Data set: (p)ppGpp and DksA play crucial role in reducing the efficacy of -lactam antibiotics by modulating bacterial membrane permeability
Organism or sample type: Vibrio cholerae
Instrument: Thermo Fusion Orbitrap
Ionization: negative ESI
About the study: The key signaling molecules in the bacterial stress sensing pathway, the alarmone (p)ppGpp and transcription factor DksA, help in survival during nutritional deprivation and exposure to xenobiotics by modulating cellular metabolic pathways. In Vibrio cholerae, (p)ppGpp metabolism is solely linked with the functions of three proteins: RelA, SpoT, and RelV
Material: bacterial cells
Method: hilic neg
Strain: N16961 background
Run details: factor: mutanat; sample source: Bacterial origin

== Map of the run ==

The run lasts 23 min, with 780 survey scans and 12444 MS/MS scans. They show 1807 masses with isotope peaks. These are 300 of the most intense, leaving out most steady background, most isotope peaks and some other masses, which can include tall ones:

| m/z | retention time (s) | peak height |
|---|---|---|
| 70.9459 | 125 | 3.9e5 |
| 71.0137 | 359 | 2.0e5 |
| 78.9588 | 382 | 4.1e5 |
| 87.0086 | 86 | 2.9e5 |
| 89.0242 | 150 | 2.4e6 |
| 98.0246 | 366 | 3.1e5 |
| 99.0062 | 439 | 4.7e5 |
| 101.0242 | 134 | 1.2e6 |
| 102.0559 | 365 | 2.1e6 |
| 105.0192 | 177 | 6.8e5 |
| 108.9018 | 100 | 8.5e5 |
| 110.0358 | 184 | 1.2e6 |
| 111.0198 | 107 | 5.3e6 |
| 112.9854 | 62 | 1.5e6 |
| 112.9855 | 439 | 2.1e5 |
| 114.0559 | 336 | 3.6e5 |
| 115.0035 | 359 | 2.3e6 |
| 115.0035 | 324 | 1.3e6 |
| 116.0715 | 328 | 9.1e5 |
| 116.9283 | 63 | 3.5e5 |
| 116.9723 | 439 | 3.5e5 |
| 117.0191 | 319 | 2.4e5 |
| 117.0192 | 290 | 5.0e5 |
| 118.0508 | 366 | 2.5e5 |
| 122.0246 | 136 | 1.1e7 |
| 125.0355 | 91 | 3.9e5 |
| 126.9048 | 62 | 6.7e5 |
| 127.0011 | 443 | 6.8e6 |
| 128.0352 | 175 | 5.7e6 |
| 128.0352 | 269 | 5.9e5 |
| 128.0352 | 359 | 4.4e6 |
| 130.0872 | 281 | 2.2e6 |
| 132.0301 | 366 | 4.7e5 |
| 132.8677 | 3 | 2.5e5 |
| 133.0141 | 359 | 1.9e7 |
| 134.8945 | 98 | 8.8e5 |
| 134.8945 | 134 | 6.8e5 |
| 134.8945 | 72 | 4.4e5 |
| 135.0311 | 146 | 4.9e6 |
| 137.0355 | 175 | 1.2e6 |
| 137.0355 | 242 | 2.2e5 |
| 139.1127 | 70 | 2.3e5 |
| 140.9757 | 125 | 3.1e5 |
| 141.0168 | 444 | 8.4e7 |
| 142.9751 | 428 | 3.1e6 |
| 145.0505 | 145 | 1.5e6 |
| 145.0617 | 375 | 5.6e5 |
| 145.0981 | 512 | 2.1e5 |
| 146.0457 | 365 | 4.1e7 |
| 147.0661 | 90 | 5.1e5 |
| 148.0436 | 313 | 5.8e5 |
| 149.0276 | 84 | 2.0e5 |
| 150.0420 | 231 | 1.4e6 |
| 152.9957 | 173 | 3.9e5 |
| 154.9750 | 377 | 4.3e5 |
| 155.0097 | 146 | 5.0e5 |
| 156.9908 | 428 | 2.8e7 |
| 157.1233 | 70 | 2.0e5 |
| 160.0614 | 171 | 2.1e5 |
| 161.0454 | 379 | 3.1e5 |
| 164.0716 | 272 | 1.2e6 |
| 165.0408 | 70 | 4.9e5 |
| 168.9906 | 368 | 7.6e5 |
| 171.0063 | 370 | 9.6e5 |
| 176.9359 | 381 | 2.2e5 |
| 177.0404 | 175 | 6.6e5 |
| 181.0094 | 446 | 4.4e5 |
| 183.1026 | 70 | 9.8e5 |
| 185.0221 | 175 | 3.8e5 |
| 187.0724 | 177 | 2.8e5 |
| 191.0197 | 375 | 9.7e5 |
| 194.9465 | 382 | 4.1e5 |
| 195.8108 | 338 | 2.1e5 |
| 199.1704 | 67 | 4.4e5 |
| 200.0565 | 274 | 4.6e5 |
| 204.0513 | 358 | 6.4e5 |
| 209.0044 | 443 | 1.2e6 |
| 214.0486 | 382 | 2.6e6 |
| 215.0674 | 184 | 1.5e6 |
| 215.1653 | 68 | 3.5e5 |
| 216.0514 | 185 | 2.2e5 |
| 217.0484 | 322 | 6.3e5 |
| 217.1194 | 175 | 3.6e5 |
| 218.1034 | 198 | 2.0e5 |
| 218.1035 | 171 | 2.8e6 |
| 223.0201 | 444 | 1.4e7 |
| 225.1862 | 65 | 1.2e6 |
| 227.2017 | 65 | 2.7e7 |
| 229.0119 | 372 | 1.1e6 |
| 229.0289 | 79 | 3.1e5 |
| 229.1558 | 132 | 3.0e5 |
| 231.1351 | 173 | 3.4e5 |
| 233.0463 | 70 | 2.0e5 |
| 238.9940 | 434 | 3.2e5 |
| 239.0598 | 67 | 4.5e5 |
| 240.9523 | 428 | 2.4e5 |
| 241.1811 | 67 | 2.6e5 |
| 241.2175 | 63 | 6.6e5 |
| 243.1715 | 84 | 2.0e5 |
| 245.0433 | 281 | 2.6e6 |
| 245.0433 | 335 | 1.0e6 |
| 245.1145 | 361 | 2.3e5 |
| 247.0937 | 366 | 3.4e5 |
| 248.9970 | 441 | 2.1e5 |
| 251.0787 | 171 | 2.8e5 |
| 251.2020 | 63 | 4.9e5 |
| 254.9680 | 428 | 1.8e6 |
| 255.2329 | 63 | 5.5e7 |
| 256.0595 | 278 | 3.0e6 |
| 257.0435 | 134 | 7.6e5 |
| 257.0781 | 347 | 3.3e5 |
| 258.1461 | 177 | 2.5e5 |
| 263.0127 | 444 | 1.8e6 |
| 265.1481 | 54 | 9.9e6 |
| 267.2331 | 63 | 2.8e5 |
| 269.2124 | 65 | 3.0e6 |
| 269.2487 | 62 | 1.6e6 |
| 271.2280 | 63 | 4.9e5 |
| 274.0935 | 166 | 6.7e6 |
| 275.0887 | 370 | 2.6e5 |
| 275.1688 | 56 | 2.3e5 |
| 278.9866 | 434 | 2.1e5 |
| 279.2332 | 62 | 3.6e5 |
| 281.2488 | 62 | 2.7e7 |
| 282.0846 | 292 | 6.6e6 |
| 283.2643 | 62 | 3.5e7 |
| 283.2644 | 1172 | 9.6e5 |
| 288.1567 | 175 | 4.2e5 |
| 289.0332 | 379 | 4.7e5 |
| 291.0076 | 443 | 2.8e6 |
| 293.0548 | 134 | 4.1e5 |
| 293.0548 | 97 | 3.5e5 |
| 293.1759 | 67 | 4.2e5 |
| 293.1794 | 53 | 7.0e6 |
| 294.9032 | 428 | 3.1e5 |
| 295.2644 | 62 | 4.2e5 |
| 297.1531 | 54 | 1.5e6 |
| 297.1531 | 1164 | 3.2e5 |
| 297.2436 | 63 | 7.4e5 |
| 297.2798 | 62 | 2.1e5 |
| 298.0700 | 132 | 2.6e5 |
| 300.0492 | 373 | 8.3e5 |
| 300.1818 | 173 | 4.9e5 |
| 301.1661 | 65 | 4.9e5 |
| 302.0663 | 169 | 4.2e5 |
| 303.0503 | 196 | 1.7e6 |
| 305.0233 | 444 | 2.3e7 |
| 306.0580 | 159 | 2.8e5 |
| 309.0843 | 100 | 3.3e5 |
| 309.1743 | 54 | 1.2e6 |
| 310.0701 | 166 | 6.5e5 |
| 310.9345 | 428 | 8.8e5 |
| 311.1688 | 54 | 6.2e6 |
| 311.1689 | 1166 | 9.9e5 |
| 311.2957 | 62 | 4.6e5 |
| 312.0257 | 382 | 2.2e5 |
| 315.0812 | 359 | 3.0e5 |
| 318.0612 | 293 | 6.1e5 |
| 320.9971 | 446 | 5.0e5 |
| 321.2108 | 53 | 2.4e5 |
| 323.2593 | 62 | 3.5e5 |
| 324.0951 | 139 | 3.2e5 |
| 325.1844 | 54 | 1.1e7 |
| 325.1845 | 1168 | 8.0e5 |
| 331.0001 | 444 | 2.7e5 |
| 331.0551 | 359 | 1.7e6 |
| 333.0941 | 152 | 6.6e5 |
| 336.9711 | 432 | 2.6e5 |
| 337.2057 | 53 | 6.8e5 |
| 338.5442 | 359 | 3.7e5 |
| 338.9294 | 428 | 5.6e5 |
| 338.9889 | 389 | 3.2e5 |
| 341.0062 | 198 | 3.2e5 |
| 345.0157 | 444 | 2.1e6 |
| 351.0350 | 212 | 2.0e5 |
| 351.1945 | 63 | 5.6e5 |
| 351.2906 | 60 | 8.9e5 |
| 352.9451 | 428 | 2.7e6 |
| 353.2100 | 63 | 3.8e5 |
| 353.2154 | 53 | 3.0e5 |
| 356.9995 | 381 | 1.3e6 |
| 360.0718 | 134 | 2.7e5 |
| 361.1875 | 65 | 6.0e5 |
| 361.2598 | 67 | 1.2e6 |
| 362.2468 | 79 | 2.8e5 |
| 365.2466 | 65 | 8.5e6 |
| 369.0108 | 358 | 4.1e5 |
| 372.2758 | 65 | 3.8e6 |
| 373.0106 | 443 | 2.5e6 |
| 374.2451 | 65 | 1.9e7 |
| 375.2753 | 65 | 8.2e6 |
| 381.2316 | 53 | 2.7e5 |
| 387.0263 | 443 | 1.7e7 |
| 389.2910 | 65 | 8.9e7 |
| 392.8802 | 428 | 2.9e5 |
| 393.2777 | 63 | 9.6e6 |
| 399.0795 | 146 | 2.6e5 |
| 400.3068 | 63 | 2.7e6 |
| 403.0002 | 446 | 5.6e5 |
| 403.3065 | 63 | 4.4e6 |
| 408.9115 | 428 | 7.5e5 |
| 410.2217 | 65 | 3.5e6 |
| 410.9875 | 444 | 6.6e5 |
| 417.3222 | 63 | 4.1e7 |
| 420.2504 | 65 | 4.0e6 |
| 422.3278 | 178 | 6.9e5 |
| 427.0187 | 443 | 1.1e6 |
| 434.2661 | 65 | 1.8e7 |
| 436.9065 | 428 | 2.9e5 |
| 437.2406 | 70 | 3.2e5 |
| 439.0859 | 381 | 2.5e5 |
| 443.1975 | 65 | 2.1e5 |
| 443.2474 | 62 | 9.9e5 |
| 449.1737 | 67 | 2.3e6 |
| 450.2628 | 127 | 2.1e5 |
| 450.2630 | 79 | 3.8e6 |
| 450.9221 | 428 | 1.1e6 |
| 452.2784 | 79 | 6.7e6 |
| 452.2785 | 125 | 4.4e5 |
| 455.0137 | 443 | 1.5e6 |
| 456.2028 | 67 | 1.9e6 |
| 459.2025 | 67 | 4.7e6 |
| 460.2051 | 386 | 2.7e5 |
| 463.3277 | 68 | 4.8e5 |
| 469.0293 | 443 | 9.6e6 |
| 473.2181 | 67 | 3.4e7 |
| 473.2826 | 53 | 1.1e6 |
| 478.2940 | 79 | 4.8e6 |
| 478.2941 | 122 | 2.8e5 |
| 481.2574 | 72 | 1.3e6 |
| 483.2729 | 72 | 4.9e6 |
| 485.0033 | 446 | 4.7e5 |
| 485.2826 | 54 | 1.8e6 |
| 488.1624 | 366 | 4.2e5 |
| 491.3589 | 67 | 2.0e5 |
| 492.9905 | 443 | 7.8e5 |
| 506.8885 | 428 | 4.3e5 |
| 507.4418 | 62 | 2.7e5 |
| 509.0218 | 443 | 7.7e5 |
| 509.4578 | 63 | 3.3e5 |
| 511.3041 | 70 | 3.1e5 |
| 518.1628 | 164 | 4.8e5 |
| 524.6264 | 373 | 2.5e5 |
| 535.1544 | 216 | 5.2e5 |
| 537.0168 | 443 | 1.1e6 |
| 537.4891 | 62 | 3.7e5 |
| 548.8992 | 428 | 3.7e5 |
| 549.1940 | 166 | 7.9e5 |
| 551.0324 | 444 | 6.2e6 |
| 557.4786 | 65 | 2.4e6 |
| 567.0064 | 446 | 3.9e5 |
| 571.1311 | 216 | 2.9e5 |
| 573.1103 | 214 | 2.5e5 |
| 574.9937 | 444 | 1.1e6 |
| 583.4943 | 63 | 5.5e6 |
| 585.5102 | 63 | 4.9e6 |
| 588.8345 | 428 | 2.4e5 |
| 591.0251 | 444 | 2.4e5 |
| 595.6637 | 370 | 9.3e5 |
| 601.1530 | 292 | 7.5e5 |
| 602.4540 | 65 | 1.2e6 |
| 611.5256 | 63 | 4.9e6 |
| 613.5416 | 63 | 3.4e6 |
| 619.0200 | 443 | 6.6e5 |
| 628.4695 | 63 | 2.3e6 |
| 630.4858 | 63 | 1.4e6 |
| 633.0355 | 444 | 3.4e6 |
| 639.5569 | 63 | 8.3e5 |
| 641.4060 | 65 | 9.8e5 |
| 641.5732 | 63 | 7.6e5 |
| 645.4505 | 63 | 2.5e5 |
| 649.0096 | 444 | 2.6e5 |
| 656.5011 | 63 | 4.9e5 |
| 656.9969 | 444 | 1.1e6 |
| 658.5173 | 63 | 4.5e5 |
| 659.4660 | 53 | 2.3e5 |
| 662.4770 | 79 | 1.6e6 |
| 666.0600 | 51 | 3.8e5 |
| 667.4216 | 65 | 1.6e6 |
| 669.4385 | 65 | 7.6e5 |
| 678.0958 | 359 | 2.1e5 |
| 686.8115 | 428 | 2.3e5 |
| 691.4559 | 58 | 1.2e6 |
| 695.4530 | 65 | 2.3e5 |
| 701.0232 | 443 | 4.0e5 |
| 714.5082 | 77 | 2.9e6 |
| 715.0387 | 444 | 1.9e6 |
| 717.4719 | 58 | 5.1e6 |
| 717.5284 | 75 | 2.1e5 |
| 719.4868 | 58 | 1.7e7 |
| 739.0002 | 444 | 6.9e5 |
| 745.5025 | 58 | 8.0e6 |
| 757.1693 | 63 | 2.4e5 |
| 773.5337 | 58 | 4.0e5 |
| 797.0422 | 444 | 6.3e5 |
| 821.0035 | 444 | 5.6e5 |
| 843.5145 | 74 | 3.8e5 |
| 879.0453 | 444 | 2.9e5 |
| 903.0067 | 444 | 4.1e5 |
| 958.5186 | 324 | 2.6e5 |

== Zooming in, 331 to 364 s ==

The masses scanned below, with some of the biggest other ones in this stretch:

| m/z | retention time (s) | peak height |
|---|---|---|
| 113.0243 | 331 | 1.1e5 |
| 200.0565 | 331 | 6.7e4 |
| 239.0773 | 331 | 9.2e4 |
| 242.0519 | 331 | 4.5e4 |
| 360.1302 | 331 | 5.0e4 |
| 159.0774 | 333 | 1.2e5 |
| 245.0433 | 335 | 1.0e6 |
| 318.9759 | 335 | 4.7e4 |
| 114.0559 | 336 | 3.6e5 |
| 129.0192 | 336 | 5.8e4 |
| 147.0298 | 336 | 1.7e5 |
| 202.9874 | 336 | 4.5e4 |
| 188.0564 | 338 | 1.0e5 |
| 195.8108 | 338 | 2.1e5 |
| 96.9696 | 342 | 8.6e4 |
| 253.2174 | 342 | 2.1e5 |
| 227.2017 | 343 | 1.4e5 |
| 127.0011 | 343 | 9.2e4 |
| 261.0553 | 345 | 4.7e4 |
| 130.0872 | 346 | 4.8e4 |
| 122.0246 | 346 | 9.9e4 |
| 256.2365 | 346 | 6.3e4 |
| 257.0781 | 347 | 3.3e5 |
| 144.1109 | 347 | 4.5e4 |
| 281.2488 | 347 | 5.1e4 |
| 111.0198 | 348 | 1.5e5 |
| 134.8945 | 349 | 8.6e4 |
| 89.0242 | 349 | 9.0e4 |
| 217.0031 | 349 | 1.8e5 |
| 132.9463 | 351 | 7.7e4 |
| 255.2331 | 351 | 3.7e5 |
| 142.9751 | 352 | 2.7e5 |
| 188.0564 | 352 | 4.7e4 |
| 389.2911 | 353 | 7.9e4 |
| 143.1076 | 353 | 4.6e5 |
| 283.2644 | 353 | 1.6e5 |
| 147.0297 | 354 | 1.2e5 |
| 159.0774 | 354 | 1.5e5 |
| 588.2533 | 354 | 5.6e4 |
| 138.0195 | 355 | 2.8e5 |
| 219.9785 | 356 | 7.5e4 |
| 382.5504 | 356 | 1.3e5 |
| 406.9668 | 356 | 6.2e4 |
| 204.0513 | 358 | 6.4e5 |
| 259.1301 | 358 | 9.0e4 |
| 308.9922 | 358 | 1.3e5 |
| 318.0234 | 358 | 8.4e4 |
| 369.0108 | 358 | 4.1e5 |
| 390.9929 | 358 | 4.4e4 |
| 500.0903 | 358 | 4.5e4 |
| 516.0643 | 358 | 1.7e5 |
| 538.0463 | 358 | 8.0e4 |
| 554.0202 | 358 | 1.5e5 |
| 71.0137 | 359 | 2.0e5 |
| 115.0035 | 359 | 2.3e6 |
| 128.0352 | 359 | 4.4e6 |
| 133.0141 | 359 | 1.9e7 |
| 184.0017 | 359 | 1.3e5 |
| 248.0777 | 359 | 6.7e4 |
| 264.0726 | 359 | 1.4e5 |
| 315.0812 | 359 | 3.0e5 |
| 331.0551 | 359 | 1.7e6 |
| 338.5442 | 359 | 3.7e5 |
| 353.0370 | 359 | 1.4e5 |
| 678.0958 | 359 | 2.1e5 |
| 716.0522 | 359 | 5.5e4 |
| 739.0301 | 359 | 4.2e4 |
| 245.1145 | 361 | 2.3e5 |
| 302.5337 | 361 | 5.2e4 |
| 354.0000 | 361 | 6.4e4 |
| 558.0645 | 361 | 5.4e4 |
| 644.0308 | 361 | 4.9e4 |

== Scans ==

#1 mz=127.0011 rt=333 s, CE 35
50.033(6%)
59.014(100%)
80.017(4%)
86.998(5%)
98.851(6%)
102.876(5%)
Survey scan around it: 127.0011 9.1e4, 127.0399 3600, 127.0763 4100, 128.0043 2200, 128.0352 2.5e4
Tentative composition C3H4NaO4-. This ion alone may not settle the call.

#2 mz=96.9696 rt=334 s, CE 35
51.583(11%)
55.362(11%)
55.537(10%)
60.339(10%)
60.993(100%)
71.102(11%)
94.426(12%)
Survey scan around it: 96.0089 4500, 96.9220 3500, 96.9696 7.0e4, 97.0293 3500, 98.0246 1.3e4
Losses from the precursor: HCl to 60.993. CH2ClO3-; most likely CH3ClO3 as [M-H]-. No structure assigned. A better scan would help confirm this.
Possible structures (probability): chloromethanetriol, OC(O)(O)Cl as [M-H]- 0.25; Carbonic acid, O=C(O)O as [M+Cl]- 0.12; not listed 0.63

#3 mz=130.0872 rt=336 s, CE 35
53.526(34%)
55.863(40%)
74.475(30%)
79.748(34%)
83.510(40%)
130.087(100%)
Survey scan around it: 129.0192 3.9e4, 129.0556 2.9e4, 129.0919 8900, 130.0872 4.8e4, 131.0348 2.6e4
Tentative composition C6H12NO2-. A better scan would help confirm this. Some main peaks are unassigned, so the spectrum may be mixed.

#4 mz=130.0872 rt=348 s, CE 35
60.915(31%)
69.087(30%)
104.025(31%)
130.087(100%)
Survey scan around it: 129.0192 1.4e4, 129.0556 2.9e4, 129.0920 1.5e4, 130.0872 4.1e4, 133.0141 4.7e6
Tentative composition C6H12NO2-. Possibly formed in the source.

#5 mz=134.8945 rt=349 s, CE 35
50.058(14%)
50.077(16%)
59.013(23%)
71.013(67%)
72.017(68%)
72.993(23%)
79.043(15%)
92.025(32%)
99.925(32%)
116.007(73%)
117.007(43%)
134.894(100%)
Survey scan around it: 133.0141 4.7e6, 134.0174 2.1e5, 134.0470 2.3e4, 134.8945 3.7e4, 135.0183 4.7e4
No confident match or formula. The spectrum may be mixed.

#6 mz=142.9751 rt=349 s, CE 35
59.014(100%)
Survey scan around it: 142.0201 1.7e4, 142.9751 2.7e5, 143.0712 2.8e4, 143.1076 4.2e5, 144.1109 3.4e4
Tentative composition C2H4ClO5-. This ion alone may not settle the call. The spectrum may be mixed.

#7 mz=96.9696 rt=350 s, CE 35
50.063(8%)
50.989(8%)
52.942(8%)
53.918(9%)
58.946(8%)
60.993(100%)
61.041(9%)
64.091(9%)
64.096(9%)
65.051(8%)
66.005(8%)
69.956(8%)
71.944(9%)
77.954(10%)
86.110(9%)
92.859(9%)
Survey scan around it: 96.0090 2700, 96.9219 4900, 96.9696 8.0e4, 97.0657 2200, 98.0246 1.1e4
Losses from the precursor: HCl to 60.993. Tentative composition CH2ClO3-. A better scan would help confirm this.
Possible structures (probability): Carbonic acid, O=C(O)O as [M+Cl]- 0.20; chloromethanetriol, OC(O)(O)Cl as [M-H]- 0.09; not listed 0.71

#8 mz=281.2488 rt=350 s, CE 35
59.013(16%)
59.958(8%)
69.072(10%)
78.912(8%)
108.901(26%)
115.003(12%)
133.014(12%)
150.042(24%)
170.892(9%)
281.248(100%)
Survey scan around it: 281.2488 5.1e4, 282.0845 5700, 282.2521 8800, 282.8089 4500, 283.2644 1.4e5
Tentative composition C18H33O2-.

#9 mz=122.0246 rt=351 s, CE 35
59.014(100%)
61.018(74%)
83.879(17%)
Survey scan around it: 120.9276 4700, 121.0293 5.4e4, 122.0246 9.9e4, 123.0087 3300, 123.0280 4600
Tentative composition C6H4NO2-. A better scan would help confirm this.

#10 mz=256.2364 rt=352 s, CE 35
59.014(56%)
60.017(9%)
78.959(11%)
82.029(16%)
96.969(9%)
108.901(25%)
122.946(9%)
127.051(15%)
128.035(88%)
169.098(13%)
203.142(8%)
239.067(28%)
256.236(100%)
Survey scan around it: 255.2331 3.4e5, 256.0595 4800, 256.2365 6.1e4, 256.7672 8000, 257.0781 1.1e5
The ion is C16H31O2-. What was isolated is the M+1 isotope of that ion.

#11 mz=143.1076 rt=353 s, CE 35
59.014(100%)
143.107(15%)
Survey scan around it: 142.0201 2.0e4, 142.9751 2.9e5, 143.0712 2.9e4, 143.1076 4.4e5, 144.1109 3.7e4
C8H15O2-; most likely C8H16O2 as [M-H]-. No structure assigned. A better scan would help confirm this.
Possible structures for C8H16O2 [M-H]- (probability): Hexyl acetate, CCCCCCOC(C)=O 0.22; not listed 0.78

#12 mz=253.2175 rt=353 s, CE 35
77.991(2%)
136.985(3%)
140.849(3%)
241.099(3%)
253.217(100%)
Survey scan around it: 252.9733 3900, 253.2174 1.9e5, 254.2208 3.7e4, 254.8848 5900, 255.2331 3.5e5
Tentative composition C16H29O2-.

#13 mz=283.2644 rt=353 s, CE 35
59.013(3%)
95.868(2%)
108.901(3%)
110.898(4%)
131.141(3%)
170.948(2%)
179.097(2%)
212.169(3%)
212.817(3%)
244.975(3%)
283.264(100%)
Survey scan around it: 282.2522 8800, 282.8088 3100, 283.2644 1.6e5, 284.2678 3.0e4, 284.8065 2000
Tentative composition C18H35O2-.

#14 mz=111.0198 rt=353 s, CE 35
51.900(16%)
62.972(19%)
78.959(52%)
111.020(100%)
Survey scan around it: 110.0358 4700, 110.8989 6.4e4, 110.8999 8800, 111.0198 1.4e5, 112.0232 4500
Reads as inorganic or metal-containing ion. A better scan would help confirm this.

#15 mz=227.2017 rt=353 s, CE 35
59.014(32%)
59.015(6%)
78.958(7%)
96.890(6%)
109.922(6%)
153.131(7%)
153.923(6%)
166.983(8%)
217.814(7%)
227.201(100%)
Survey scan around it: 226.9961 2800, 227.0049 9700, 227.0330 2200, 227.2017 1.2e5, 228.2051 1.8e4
The ion is C14H27O2-.

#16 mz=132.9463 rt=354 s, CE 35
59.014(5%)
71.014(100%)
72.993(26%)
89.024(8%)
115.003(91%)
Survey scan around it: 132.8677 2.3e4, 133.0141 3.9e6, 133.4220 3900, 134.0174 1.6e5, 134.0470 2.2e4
No annotation. The spectrum may be mixed.

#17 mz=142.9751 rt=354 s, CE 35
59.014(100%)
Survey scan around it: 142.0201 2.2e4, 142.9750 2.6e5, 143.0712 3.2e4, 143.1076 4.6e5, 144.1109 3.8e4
Tentative composition C2H4ClO5-. This ion alone may not settle the call. The spectrum may be mixed.

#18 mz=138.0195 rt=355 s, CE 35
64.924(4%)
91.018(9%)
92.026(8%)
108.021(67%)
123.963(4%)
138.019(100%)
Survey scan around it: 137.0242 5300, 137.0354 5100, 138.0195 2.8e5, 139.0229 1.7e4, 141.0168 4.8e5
C6H4NO3-; most likely C6H5NO3 as [M-H]-. No structure assigned.

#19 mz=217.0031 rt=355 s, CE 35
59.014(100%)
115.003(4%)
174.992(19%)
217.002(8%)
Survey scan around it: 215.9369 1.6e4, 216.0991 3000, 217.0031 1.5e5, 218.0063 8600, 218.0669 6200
Losses from the precursor: C2H2O to 174.992. Tentative formulas, best first: C4H11O6P2-, score 0.27.

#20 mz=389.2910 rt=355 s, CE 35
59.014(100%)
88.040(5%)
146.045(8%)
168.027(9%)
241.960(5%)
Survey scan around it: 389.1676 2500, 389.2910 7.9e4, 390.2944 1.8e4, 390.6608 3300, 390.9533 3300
Tentative composition C21H41O6-.

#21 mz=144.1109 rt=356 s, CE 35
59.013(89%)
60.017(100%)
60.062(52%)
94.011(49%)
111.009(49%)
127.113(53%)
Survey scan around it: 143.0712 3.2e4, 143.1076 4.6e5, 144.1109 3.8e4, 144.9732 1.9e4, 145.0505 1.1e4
The ion is C8H15O2-. What was isolated is the M+1 isotope of that ion.

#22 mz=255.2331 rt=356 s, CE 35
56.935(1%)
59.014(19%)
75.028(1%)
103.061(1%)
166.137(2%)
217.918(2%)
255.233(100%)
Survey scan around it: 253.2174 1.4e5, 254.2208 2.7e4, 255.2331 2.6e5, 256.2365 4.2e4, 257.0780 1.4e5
Tentative composition C16H31O2-.
Possible structures for C16H32O2 [M-H]- (probability): tetradecan-2-yl acetate, CCCCCCCCCCCCC(C)OC(C)=O 0.10; tetradecan-6-yl acetate, CCCCCCCCC(CCCCC)OC(C)=O 0.07; Tetradecyl acetate, CCCCCCCCCCCCCCOC(C)=O 0.07; tetradecan-7-yl acetate, CCCCCCCC(CCCCCC)OC(C)=O 0.06; not listed 0.70

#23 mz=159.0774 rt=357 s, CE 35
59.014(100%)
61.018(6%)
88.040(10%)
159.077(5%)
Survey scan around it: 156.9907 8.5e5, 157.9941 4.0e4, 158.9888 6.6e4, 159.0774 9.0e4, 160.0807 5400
Assigned ions: 88.040 C3H6NO2-, 59.014 C2H3O2-. The ion is C6H11N2O3-.

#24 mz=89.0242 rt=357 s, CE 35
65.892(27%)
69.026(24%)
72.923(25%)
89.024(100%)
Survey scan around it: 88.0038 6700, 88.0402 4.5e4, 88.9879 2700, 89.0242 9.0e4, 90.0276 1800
Tentative composition C3H5O3-. A better scan would help confirm this.

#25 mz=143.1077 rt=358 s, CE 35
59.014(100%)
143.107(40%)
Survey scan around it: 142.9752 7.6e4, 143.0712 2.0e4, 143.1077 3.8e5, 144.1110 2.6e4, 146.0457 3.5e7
C8H15O2-; most likely C8H16O2 as [M-H]-. No structure assigned.
Possible structures for C8H16O2 [M-H]- (probability): Hexyl acetate, CCCCCCOC(C)=O 0.25; not listed 0.75

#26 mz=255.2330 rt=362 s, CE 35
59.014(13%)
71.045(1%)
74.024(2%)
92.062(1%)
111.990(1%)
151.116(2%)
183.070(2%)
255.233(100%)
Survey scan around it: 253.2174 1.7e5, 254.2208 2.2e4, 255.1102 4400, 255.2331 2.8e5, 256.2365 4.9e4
Tentative composition C16H31O2-.
Possible structures for C16H32O2 [M-H]- (probability): tetradecan-2-yl acetate, CCCCCCCCCCCCC(C)OC(C)=O 0.10; Tetradecyl acetate, CCCCCCCCCCCCCCOC(C)=O 0.06; tetradecan-6-yl acetate, CCCCCCCCC(CCCCC)OC(C)=O 0.05; tetradecan-7-yl acetate, CCCCCCCC(CCCCCC)OC(C)=O 0.05; not listed 0.74

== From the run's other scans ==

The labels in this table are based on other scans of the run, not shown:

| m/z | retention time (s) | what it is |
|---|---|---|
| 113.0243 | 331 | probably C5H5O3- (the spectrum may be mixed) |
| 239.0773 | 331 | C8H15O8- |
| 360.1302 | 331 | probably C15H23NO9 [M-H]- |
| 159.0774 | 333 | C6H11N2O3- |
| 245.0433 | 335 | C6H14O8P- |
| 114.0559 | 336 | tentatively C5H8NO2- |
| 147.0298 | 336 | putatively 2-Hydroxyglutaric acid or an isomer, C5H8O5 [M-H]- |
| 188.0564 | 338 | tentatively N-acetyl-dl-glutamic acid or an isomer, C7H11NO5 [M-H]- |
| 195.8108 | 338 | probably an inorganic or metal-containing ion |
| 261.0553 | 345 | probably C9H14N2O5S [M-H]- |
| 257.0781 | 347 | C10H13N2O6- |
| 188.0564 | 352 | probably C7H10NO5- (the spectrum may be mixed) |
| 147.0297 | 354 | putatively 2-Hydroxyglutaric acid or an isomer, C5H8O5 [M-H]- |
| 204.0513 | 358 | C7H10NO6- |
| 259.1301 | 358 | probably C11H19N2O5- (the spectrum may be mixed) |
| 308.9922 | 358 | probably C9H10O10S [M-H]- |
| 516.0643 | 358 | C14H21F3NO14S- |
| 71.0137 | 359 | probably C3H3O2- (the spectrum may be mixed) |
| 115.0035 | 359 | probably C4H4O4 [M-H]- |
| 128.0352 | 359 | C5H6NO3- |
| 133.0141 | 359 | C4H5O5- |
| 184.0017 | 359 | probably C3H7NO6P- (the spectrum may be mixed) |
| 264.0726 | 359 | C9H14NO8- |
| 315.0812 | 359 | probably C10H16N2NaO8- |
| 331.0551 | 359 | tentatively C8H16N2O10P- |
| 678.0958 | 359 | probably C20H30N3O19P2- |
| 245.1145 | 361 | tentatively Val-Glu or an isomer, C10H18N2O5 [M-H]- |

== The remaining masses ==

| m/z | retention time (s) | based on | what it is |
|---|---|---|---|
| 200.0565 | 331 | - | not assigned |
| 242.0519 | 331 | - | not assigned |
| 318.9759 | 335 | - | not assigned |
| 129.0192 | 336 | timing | probably [M-H-H2O]- of the molecule that gives 147.0298 (putatively 2-Hydroxyglutaric acid or an isomer) |
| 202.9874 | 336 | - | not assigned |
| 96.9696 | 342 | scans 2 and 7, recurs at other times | probably CH3ClO3 [M-H]- (perhaps background, or a peak's tail) |
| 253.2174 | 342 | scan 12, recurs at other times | tentatively C16H29O2- (perhaps background, or a peak's tail) |
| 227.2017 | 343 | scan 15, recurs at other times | probably C14H27O2- (perhaps background, or a peak's tail) |
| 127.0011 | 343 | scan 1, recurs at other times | tentatively C3H4NaO4- (perhaps background, or a peak's tail) |
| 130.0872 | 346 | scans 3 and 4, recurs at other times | tentatively C6H12NO2- (the spectrum may be mixed) (perhaps background, or a peak's tail) |
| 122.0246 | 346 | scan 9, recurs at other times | tentatively C6H4NO2- (perhaps background, or a peak's tail) |
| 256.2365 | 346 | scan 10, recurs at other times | perhaps an isotope peak of C16H31O2- (perhaps background, or a peak's tail) |
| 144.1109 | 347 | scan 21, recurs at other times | perhaps an isotope peak of C8H15O2- (perhaps background, or a peak's tail) |
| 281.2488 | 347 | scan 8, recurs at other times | tentatively C18H33O2- (perhaps background, or a peak's tail) |
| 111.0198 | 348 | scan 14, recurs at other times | probably an inorganic or metal-containing ion (perhaps background, or a peak's tail) |
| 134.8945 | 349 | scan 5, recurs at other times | not assigned (perhaps background, or a peak's tail) |
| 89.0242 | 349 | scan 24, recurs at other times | tentatively C3H5O3- (perhaps background, or a peak's tail) |
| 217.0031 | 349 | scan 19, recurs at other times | not assigned (perhaps background, or a peak's tail) |
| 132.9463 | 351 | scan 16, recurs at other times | not assigned (perhaps background, or a peak's tail) |
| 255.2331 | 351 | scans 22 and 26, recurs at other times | tentatively C16H31O2- (perhaps background, or a peak's tail) |
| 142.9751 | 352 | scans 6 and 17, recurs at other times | tentatively C2H4ClO5- (the spectrum may be mixed) (perhaps background, or a peak's tail) |
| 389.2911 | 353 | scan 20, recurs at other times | tentatively C21H41O6- (perhaps background, or a peak's tail) |
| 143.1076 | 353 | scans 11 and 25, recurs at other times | probably C8H16O2 [M-H]- (perhaps background, or a peak's tail) |
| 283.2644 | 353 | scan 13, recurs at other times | tentatively C18H35O2- (perhaps background, or a peak's tail) |
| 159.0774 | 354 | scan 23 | C6H11N2O3- |
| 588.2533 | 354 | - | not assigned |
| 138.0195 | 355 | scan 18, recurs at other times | probably C6H5NO3 [M-H]- (perhaps background, or a peak's tail) |
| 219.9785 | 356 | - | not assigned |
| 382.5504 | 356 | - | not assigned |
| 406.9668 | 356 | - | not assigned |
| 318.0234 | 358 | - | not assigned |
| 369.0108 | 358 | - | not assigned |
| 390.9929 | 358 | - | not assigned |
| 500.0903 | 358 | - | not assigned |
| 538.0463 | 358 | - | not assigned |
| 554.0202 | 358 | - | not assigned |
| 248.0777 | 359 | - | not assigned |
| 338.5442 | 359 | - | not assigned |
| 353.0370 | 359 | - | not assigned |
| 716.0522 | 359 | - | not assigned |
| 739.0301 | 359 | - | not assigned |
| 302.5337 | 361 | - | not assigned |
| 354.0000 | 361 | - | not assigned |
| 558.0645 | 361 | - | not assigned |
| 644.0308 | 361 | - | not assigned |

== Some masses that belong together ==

- At 336 s, 2 masses probably come from one molecule, putatively 2-Hydroxyglutaric acid or an isomer (C5H8O5): 147.0298 [M-H]- and 129.0192 [M-H-H2O]-.